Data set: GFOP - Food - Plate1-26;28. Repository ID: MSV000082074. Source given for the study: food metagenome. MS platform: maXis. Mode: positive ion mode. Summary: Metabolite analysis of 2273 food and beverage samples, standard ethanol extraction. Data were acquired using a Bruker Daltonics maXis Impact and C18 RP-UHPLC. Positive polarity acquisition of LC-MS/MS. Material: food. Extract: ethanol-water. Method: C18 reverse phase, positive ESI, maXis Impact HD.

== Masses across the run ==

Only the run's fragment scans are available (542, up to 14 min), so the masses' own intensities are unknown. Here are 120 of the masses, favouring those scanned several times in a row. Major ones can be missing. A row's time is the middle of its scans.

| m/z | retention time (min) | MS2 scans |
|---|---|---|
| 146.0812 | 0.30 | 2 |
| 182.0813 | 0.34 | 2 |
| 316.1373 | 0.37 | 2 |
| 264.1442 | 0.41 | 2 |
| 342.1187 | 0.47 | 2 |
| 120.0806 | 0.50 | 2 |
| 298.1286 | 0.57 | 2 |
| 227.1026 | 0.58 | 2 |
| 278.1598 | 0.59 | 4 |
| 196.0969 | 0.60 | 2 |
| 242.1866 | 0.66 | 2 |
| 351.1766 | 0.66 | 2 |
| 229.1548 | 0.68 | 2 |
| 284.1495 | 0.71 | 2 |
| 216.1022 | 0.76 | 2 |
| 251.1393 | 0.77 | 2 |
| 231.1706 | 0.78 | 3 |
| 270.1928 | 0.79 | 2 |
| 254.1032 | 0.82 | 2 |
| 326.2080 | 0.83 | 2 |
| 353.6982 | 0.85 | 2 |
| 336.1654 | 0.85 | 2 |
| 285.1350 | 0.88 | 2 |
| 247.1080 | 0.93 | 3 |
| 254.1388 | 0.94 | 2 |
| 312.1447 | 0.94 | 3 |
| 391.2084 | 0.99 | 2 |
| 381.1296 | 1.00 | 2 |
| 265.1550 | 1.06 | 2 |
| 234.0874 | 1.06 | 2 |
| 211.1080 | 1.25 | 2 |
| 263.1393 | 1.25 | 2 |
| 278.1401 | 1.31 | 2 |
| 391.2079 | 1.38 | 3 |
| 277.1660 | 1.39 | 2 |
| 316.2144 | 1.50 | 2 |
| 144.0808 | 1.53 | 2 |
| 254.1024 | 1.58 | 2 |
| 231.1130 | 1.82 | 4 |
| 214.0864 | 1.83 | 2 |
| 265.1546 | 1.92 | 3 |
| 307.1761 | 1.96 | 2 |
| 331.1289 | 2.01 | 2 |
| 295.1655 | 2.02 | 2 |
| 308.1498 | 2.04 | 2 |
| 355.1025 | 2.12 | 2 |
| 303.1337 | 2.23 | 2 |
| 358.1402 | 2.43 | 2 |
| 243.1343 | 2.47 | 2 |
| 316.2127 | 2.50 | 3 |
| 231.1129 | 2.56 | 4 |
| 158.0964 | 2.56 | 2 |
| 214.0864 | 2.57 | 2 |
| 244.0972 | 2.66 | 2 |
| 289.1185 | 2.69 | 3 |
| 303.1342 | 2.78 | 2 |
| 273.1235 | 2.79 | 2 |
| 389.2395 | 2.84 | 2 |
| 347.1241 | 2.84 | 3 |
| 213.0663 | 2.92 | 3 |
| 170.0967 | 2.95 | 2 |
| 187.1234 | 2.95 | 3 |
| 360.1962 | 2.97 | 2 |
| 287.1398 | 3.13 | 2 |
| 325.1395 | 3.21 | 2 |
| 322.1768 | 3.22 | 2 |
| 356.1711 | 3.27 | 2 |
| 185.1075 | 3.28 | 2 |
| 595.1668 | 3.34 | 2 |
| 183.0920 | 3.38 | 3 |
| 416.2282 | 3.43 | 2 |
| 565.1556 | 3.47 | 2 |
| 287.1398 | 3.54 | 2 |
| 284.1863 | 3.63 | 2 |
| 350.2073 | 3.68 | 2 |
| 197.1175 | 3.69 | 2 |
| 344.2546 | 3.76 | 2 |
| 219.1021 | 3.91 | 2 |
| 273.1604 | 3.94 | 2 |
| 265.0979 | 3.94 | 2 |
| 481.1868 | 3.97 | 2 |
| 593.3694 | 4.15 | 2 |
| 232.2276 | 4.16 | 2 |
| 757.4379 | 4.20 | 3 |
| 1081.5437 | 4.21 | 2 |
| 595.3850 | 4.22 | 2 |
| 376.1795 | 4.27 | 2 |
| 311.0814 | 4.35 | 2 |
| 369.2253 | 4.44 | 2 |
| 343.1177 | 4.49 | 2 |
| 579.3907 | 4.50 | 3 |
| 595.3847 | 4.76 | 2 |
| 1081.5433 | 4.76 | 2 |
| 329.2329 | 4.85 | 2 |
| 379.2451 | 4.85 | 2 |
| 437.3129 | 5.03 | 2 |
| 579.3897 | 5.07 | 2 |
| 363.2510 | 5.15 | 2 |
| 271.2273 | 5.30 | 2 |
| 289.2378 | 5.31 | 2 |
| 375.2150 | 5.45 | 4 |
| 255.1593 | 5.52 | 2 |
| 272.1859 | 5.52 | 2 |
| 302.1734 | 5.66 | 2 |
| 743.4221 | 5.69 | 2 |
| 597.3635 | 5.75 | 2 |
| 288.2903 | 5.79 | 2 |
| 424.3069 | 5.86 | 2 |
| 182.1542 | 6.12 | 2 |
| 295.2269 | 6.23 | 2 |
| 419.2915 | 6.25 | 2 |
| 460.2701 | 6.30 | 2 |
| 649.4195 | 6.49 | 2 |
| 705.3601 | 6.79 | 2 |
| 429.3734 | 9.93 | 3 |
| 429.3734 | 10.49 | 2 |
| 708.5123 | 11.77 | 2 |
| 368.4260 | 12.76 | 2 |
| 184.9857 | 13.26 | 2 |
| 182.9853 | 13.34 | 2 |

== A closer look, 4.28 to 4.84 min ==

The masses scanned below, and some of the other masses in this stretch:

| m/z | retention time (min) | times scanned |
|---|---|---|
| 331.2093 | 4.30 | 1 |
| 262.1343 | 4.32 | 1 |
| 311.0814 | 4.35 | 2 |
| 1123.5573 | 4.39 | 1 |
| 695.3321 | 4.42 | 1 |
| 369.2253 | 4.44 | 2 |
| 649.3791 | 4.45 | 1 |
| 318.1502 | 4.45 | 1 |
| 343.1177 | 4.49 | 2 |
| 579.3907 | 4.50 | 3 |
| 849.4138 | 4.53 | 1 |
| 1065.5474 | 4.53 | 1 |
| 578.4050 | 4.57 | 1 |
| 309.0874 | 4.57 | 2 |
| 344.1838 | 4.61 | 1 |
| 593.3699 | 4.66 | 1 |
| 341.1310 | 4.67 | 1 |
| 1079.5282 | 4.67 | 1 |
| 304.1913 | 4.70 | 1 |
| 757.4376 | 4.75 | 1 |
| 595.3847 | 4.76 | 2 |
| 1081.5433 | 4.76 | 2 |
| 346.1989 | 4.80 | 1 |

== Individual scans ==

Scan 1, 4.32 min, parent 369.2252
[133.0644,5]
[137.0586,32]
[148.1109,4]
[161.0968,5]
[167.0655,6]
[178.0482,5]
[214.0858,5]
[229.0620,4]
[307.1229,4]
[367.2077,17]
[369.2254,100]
Best ion formula, uncertain: C18H34NaO6+. A better scan would help confirm this.

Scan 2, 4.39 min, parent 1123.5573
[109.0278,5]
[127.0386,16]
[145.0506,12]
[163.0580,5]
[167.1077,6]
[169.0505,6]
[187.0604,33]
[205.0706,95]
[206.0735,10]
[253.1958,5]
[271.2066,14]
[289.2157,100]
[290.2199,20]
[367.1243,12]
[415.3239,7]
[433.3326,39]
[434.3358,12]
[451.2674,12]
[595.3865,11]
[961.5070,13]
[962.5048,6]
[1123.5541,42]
C53H87O25+; most likely C53H86O25 as [M+H]+. No structure assigned. (p = 0.80). Class: Steroids and steroid derivatives.
Assigned peaks:
  109.0278 C6H5O2+
  127.0386 C6H7O3+
  145.0506 C6H9O4+
  167.1077 C10H15O2+
  169.0505 C8H9O4+
  187.0604 C8H11O5+
  205.0706 C8H13O6+
  253.1958 C19H25+
  271.2066 C19H27O+
  289.2157 C19H29O2+
  367.1243 C14H23O11+
  433.3326 C27H45O4+
  1123.5541 precursor

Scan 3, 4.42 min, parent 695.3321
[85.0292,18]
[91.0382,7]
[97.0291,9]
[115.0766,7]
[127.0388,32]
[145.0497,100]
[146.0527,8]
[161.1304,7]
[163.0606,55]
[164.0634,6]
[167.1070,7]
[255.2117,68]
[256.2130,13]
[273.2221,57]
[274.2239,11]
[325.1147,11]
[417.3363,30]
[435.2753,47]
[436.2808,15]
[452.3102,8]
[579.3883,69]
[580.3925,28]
By mass alone: 167.1070 C10H15O2+, 145.0497 C6H9O4+, 127.0388 C6H7O3+, 97.0291 C5H5O2+. Formula: undetermined. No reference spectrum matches.

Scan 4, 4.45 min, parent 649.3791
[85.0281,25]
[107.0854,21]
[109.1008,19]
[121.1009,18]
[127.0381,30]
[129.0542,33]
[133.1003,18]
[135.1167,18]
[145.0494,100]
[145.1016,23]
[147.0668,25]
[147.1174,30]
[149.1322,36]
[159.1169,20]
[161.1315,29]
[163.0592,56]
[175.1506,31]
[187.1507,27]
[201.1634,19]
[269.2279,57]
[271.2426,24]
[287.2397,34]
Best ion formula, uncertain: C32H57O13+. (p = 0.56).
Ranked candidates for C32H56O13 [M+H]+:
  0.19 C=C1CC(O)C2C(C)(COC3OC(CO)C(O)C(O)C3O)CCCC2(C)C1CCC(C)CCOC1OC(CO)C(O)C(O)C1O
  0.81 other
Assigned peaks:
  85.0281 C4H5O2+
  107.0854 C8H11+
  109.1008 C8H13+
  121.1009 C9H13+
  127.0381 C6H7O3+
  129.0542 C6H9O3+
  133.1003 C10H13+
  135.1167 C10H15+
  145.0494 C6H9O4+
  145.1016 C11H13+
  147.1174 C11H15+
  149.1322 C11H17+
  159.1169 C12H15+
  163.0592 C6H11O5+
  201.1634 C15H21+
  271.2426 C20H31+

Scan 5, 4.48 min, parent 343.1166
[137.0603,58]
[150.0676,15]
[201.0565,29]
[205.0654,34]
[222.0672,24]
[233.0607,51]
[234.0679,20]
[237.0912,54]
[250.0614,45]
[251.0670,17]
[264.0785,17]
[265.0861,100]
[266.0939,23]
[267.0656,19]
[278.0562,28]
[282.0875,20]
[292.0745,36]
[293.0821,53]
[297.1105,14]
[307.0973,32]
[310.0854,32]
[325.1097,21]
C19H19O6+; most likely C19H18O6 as [M+H]+. No structure assigned. (p = 0.97).
Ranked candidates for C19H18O6 [M+H]+:
  0.14 Decarboxylated 8,5'-diferulic acid, COc1cc(C=Cc2cc(C=CC(=O)O)cc(OC)c2O)ccc1O
  0.08 COc1cc(C=Cc2cc(O)c(OC)cc2C=CC(=O)O)ccc1O
  0.78 other
Assigned peaks:
  150.0676 C9H10O2+•
  205.0654 C15H9O+
  222.0672 C15H10O2+•
  233.0607 C16H9O2+
  234.0679 C16H10O2+•
  237.0912 C16H13O2+
  264.0785 C17H12O3+•
  265.0861 C17H13O3+ (C2H6O3 lost)
  266.0939 C17H14O3+•
  267.0656 C16H11O4+ (C3H8O2 lost)
  293.0821 C18H13O4+
  307.0973 C19H15O4+ (2 H2O lost)

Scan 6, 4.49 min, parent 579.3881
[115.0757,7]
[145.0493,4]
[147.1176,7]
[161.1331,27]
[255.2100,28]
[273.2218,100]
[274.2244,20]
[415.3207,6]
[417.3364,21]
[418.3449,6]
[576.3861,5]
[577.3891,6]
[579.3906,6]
Likely Timosaponin a1, CC1CCC2(OC1)OC1CC3C4CCC5CC(OC6OC(CO)C(O)C(O)C6O)CCC5(C)C4CCC3(C)C1C2C or a close isomer (C33H54O8, [M+H]+). (p = 0.86).
Ranked candidates:
  0.24 Timosaponin a1, CC1CCC2(OC1)OC1CC3C4CCC5CC(OC6OC(CO)C(O)C(O)C6O)CCC5(C)C4CCC3(C)C1C2C as [M+H]+
  0.05 Asparagoside B, CC(CCC1(O)OC2CC3C4CCC5CC(O)CCC5(C)C4CCC3(C)C2C1C)COC1OC(CO)C(O)C(O)C1O as [M+H-H2O]+
  0.03 CC1CCC2(OC1)OC1CC3C4CCC5CC(OC(O)C(O)=C(O)C(O)CCO)CCC5(C)C4CCC3(C)C1C2C as [M+H]+
  0.68 other
Assigned peaks:
  115.0757 C6H11O2+
  145.0493 C6H9O4+
  147.1176 C11H15+
  161.1331 C12H17+
  255.2100 C19H27+
  273.2218 C19H29O+
  415.3207 C27H43O3+
  417.3364 C27H45O3+
  579.3906 precursor

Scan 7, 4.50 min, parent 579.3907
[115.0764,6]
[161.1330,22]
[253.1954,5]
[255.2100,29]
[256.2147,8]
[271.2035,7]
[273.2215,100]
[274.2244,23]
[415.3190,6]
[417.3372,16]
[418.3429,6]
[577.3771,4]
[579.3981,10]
Likely Timosaponin a1, CC1CCC2(OC1)OC1CC3C4CCC5CC(OC6OC(CO)C(O)C(O)C6O)CCC5(C)C4CCC3(C)C1C2C or a close isomer (C33H54O8, [M+H]+). (p = 0.70).
Ranked candidates:
  0.18 Timosaponin a1, CC1CCC2(OC1)OC1CC3C4CCC5CC(OC6OC(CO)C(O)C(O)C6O)CCC5(C)C4CCC3(C)C1C2C as [M+H]+
  0.07 Asparagoside B, CC(CCC1(O)OC2CC3C4CCC5CC(O)CCC5(C)C4CCC3(C)C2C1C)COC1OC(CO)C(O)C(O)C1O as [M+H-H2O]+
  0.75 other
Assigned peaks:
  161.1330 C12H17+
  253.1954 C19H25+
  255.2100 C19H27+
  273.2215 C19H29O+
  417.3372 C27H45O3+

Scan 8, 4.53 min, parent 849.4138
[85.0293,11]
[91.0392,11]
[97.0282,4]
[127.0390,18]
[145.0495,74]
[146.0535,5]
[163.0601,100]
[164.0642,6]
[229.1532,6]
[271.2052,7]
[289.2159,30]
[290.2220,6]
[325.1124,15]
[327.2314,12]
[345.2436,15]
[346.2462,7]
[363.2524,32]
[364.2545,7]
Level 3: related to the [M+H]+ ion of Rebaudioside g, C=C1CC23CCC4C(C)(C(=O)OC5OC(CO)C(O)C(O)C5O)CCCC4(C)C2CCC1(OC1OC(CO)C(O)C(OC2OC(CO)C(O)C(O)C2O)C1O)C3, with +C2H4O (+44.0262 Da). Ion C40H65O19+, neutral C40H64O19. The scaffold is a hypothesis.
Assigned peaks:
  85.0293 C4H5O2+
  91.0392 C3H7O3+
  97.0282 C5H5O2+
  127.0390 C6H7O3+
  145.0495 C6H9O4+
  163.0601 C6H11O5+
  325.1124 C12H21O10+
  345.2436 C22H33O3+
  363.2524 C22H35O4+

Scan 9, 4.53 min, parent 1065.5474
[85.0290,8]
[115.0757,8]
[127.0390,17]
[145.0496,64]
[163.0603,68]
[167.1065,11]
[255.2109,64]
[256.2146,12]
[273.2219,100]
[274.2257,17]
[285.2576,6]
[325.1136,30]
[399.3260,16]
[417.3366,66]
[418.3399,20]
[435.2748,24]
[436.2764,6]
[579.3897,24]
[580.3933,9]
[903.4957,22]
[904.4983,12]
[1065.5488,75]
Ion formula C51H85O23+; adduct and structure open. (p = 1.00). Class: Steroids and steroid derivatives.
Assigned peaks:
  85.0290 C4H5O2+
  115.0757 C6H11O2+
  127.0390 C6H7O3+
  145.0496 C6H9O4+
  163.0603 C6H11O5+
  167.1065 C10H15O2+
  255.2109 C19H27+
  273.2219 C19H29O+
  285.2576 C21H33+
  325.1136 C12H21O10+
  399.3260 C27H43O2+
  417.3366 C27H45O3+
  435.2748 C25H39O6+
  903.4957 C45H75O18+
  1065.5488 precursor

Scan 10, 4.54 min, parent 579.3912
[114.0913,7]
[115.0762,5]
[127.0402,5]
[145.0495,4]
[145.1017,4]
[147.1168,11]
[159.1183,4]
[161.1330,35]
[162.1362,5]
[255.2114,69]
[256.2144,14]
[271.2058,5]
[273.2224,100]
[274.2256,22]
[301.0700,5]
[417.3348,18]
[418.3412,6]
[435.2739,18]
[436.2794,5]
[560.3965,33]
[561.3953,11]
[M+H]+ of C33H54O8; a weak lead is Timosaponin a1, CC1CCC2(OC1)OC1CC3C4CCC5CC(OC6OC(CO)C(O)C(O)C6O)CCC5(C)C4CCC3(C)C1C2C or something close to it. A better scan would help confirm this. (p = 0.67).
Ranked candidates:
  0.18 Timosaponin a1, CC1CCC2(OC1)OC1CC3C4CCC5CC(OC6OC(CO)C(O)C(O)C6O)CCC5(C)C4CCC3(C)C1C2C as [M+H]+
  0.06 Asparagoside B, CC(CCC1(O)OC2CC3C4CCC5CC(O)CCC5(C)C4CCC3(C)C2C1C)COC1OC(CO)C(O)C(O)C1O as [M+H-H2O]+
  0.76 other
Assigned peaks:
  115.0762 C6H11O2+
  145.0495 C6H9O4+
  145.1017 C11H13+
  147.1168 C11H15+
  161.1330 C12H17+
  255.2114 C19H27+
  271.2058 C19H27O+
  273.2224 C19H29O+
  435.2739 C25H39O6+

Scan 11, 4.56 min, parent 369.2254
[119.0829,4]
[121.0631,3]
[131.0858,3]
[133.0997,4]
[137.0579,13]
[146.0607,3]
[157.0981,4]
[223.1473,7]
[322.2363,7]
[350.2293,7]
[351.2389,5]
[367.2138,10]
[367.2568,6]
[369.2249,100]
A weak lead: FA 18:1;O4, C18H34O6, [M+Na]+. Another ion of the same compound would help confirm this. (p = 0.60).
Assigned peaks:
  121.0631 C6H10NaO+
  131.0858 C10H11+
  369.2249 precursor

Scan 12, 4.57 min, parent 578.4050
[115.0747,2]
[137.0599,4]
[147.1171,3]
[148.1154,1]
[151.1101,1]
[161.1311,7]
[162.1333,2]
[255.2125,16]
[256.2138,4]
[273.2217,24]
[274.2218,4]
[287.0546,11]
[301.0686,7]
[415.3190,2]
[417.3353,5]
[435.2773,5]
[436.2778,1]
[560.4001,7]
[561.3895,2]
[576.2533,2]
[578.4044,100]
Ion formula C33H56NO7+; adduct and structure open. A better scan would help confirm this.

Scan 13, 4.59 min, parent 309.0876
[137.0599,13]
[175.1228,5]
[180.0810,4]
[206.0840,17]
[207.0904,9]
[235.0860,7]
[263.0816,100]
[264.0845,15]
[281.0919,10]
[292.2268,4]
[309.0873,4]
[M+H]+ of C17H12N2O4, probably Flazin, O=C(O)c1cc2c([nH]c3ccccc32)c(-c2ccc(CO)o2)n1. (p = 0.80). Class: Harmala alkaloids.
Ranked candidates for C17H12N2O4 [M+H]+:
  0.80 Flazin, O=C(O)c1cc2c([nH]c3ccccc32)c(-c2ccc(CO)o2)n1
  0.20 other
Assigned peaks:
  180.0810 C13H10N+
  206.0840 C14H10N2+•
  235.0860 C15H11N2O+ (C2H2O3 lost)
  263.0816 C16H11N2O2+ (CH2O2 lost)
  281.0919 C16H13N2O3+ (CO lost)
  309.0873 precursor

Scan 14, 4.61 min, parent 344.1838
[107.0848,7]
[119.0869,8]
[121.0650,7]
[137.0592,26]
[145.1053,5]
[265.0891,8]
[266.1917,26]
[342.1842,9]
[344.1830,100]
Best ion formula, uncertain: C18H27NNaO4+. A better scan would help confirm this.

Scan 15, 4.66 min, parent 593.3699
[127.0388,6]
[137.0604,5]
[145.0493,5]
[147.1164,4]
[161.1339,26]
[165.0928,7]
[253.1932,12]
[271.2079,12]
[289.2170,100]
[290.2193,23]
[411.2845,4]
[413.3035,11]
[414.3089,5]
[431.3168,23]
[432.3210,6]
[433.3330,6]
Ion formula C33H53O9+; adduct and structure open. (p = 0.98). Class: Steroids and steroid derivatives.
Assigned peaks:
  127.0388 C6H7O3+
  145.0493 C6H9O4+
  147.1164 C11H15+
  289.2170 C19H29O2+
  431.3168 C27H43O4+
  433.3330 C27H45O4+

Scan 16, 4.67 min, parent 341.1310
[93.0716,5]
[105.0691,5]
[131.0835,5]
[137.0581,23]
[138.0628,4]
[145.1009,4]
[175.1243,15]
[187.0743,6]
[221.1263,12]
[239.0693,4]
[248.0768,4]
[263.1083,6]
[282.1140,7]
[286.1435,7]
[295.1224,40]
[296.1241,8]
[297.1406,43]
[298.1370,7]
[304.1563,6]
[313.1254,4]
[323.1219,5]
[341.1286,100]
Mass differences fit CO2 to 297.1406. By mass alone: 145.1009 C11H13+. Formula: undetermined. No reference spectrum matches.

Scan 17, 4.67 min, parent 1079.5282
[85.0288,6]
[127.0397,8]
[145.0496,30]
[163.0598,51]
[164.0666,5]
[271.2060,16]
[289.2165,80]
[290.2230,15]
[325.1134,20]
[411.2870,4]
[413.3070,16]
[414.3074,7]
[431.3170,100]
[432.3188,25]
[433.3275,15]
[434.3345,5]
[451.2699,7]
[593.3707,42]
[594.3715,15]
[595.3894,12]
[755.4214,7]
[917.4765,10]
Ion formula C51H83O24+; adduct and structure open. (p = 1.00).
Ranked candidates for C51H84O25 [M+H-H2O]+:
  0.07 C=C(CCC1(O)OC2CC3C4CCC5CC(OC6OC(CO)C(OC7OC(CO)C(O)C(O)C7OC7OC(CO)C(O)C(O)C7O)C(O)C6O)C(O)CC5(C)C4CCC3(C)C2C1C)COC1OC(CO)C(O)C(O)C1O
  0.06 C=C(CCC1(O)OC2CC3C4CCC5CC(OC6OC(CO)C(OC7OC(CO)C(O)C(O)C7OC7OC(CO)C(O)C(O)C7O)C(O)C6O)CCC5(C)C4CC(O)C3(C)C2C1C)COC1OC(CO)C(O)C(O)C1O
  0.87 other
Assigned peaks:
  85.0288 C4H5O2+
  127.0397 C6H7O3+
  145.0496 C6H9O4+
  163.0598 C6H11O5+
  271.2060 C19H27O+
  289.2165 C19H29O2+
  325.1134 C12H21O10+
  431.3170 C27H43O4+
  451.2699 C25H39O7+
  755.4214 C39H63O14+
  917.4765 C45H73O19+

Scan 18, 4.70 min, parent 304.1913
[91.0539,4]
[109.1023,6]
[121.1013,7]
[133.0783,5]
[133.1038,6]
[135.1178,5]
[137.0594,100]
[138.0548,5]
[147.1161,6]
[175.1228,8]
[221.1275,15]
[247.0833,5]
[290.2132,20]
Best ion formula, uncertain: C18H26NO3+. (p = 0.74).
Assigned peaks:
  91.0539 C7H7+
  121.1013 C9H13+
  135.1178 C10H15+
  138.0548 C7H8NO2+
  147.1161 C11H15+

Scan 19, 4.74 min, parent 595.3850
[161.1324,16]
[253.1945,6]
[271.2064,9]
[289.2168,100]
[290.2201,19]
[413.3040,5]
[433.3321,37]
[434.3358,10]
C33H55O9+; most likely C33H54O9 as [M+H]+. No structure assigned. (p = 0.93). Class: Steroids and steroid derivatives.
Assigned peaks:
  161.1324 C12H17+
  253.1945 C19H25+
  271.2064 C19H27O+
  289.2168 C19H29O2+
  413.3040 C27H41O3+
  433.3321 C27H45O4+

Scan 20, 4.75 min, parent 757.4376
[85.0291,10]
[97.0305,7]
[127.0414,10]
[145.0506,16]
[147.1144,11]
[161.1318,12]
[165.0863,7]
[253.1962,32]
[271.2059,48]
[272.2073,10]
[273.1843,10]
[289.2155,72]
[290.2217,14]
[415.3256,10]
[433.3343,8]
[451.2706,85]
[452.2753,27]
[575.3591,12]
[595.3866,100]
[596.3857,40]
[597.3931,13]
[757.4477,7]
[M+H]+ of C39H64O14; a weak lead is CC1CCC2(OC1)OC1CC3C4CC(OC5OC(CO)C(OC6OC(CO)C(O)C(O)C6O)C(O)C5O)C5CC(O)CCC5(C)C4CCC3(C)C1C2C or something close to it. (p = 0.51). Class: Steroids and steroid derivatives.
Assigned peaks:
  85.0291 C4H5O2+
  145.0506 C6H9O4+
  161.1318 C12H17+
  253.1962 C19H25+
  271.2059 C19H27O+
  273.1843 C18H25O2+
  289.2155 C19H29O2+
  451.2706 C25H39O7+
  575.3591 C33H51O8+
  595.3866 C33H55O9+

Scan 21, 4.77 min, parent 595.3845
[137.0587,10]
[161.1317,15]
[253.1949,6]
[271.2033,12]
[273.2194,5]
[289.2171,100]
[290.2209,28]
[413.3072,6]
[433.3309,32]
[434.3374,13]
C33H55O9+; most likely C33H54O9 as [M+H]+. No structure assigned. (p = 0.73). Class: Steroids and steroid derivatives. A better scan would help confirm this.
Assigned peaks:
  161.1317 C12H17+
  253.1949 C19H25+
  289.2171 C19H29O2+
  433.3309 C27H45O4+

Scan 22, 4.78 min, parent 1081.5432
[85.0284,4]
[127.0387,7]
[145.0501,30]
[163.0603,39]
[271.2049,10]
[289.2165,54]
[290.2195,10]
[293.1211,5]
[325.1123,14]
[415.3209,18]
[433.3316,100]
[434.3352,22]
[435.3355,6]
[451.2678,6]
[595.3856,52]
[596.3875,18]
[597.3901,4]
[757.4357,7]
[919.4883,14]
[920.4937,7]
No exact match. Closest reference: Tomatoside A, CC(CCC1(O)OC2CC3C4CCC5CC(OC6OC(CO)C(OC7OC(CO)C(O)C(O)C7OC7OC(CO)C(O)C(O)C7O)C(O)C6O)CCC5(C)C4CCC3(C)C2C1C)COC1OC(CO)C(O)C(O)C1O ([M+H-H2O]+ 1065.5476), shifted by +15.9949 (+O). Ion formula C51H85O24+. Suggests an extra oxygen (hydroxylated or oxidized form). The link is tentative.
Assigned peaks:
  145.0501 C6H9O4+
  163.0603 C6H11O5+
  289.2165 C19H29O2+
  325.1123 C12H21O10+
  433.3316 C27H45O4+
  451.2678 C25H39O7+
  595.3856 C33H55O9+
  757.4357 C39H65O14+

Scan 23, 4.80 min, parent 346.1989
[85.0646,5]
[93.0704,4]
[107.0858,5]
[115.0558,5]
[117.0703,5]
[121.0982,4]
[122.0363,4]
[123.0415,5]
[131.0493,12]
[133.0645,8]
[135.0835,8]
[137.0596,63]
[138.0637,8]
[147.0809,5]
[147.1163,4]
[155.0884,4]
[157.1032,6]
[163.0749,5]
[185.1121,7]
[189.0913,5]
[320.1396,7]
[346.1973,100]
Best ion formula, uncertain: C18H29NNaO4+. Another ion of the same compound would help confirm this. (p = 0.88).
Assigned peaks:
  85.0646 C5H9O+
  93.0704 C7H9+
  107.0858 C8H11+
  117.0703 C9H9+
  123.0415 C5H8NaO2+
  131.0493 C9H7O+
  133.0645 C9H9O+
  147.0809 C10H11O+
  147.1163 C11H15+
  163.0749 C10H11O2+
  189.0913 C12H13O2+
  346.1973 precursor

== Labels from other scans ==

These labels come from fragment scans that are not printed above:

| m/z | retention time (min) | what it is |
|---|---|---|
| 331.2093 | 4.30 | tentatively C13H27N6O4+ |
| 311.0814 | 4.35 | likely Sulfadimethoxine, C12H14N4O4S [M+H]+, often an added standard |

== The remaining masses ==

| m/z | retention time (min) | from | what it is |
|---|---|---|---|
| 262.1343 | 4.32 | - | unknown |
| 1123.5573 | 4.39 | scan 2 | probably C53H86O25 [M+H]+ |
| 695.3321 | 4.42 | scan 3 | unknown |
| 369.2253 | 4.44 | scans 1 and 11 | tentatively FA 18:1;O4, C18H34O6 [M+Na]+ |
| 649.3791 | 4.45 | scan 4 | tentatively C32H57O13+ |
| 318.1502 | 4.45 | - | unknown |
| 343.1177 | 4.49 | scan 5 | probably C19H18O6 [M+H]+ |
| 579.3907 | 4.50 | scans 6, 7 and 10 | likely Timosaponin a1 or an isomer, C33H54O8 [M+H]+ |
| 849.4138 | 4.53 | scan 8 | probably C40H64O19 [M+H]+ |
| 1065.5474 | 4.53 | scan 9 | C51H85O23+ |
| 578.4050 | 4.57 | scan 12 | probably C33H56NO7+ |
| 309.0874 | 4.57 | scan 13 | likely Flazin, C17H12N2O4 [M+H]+ |
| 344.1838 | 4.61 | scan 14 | tentatively C18H27NNaO4+ |
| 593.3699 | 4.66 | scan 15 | C33H53O9+ |
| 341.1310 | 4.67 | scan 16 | unknown |
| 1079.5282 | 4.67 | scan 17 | C51H83O24+ |
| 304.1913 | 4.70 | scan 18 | tentatively C18H26NO3+ |
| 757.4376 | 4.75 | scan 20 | tentatively CC1CCC2(OC1)OC1CC3C4CC(OC5OC(CO)C(OC6OC(CO)C(O)C(O)C6O)C(O)C5O)C5CC(O)CCC5(C)C4CCC3(C)C1C2C or an isomer, C39H64O14 [M+H]+ |
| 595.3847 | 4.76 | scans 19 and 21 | probably C33H54O9 [M+H]+ |
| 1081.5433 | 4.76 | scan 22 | C51H85O24+ |
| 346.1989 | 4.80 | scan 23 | tentatively C18H29NNaO4+ |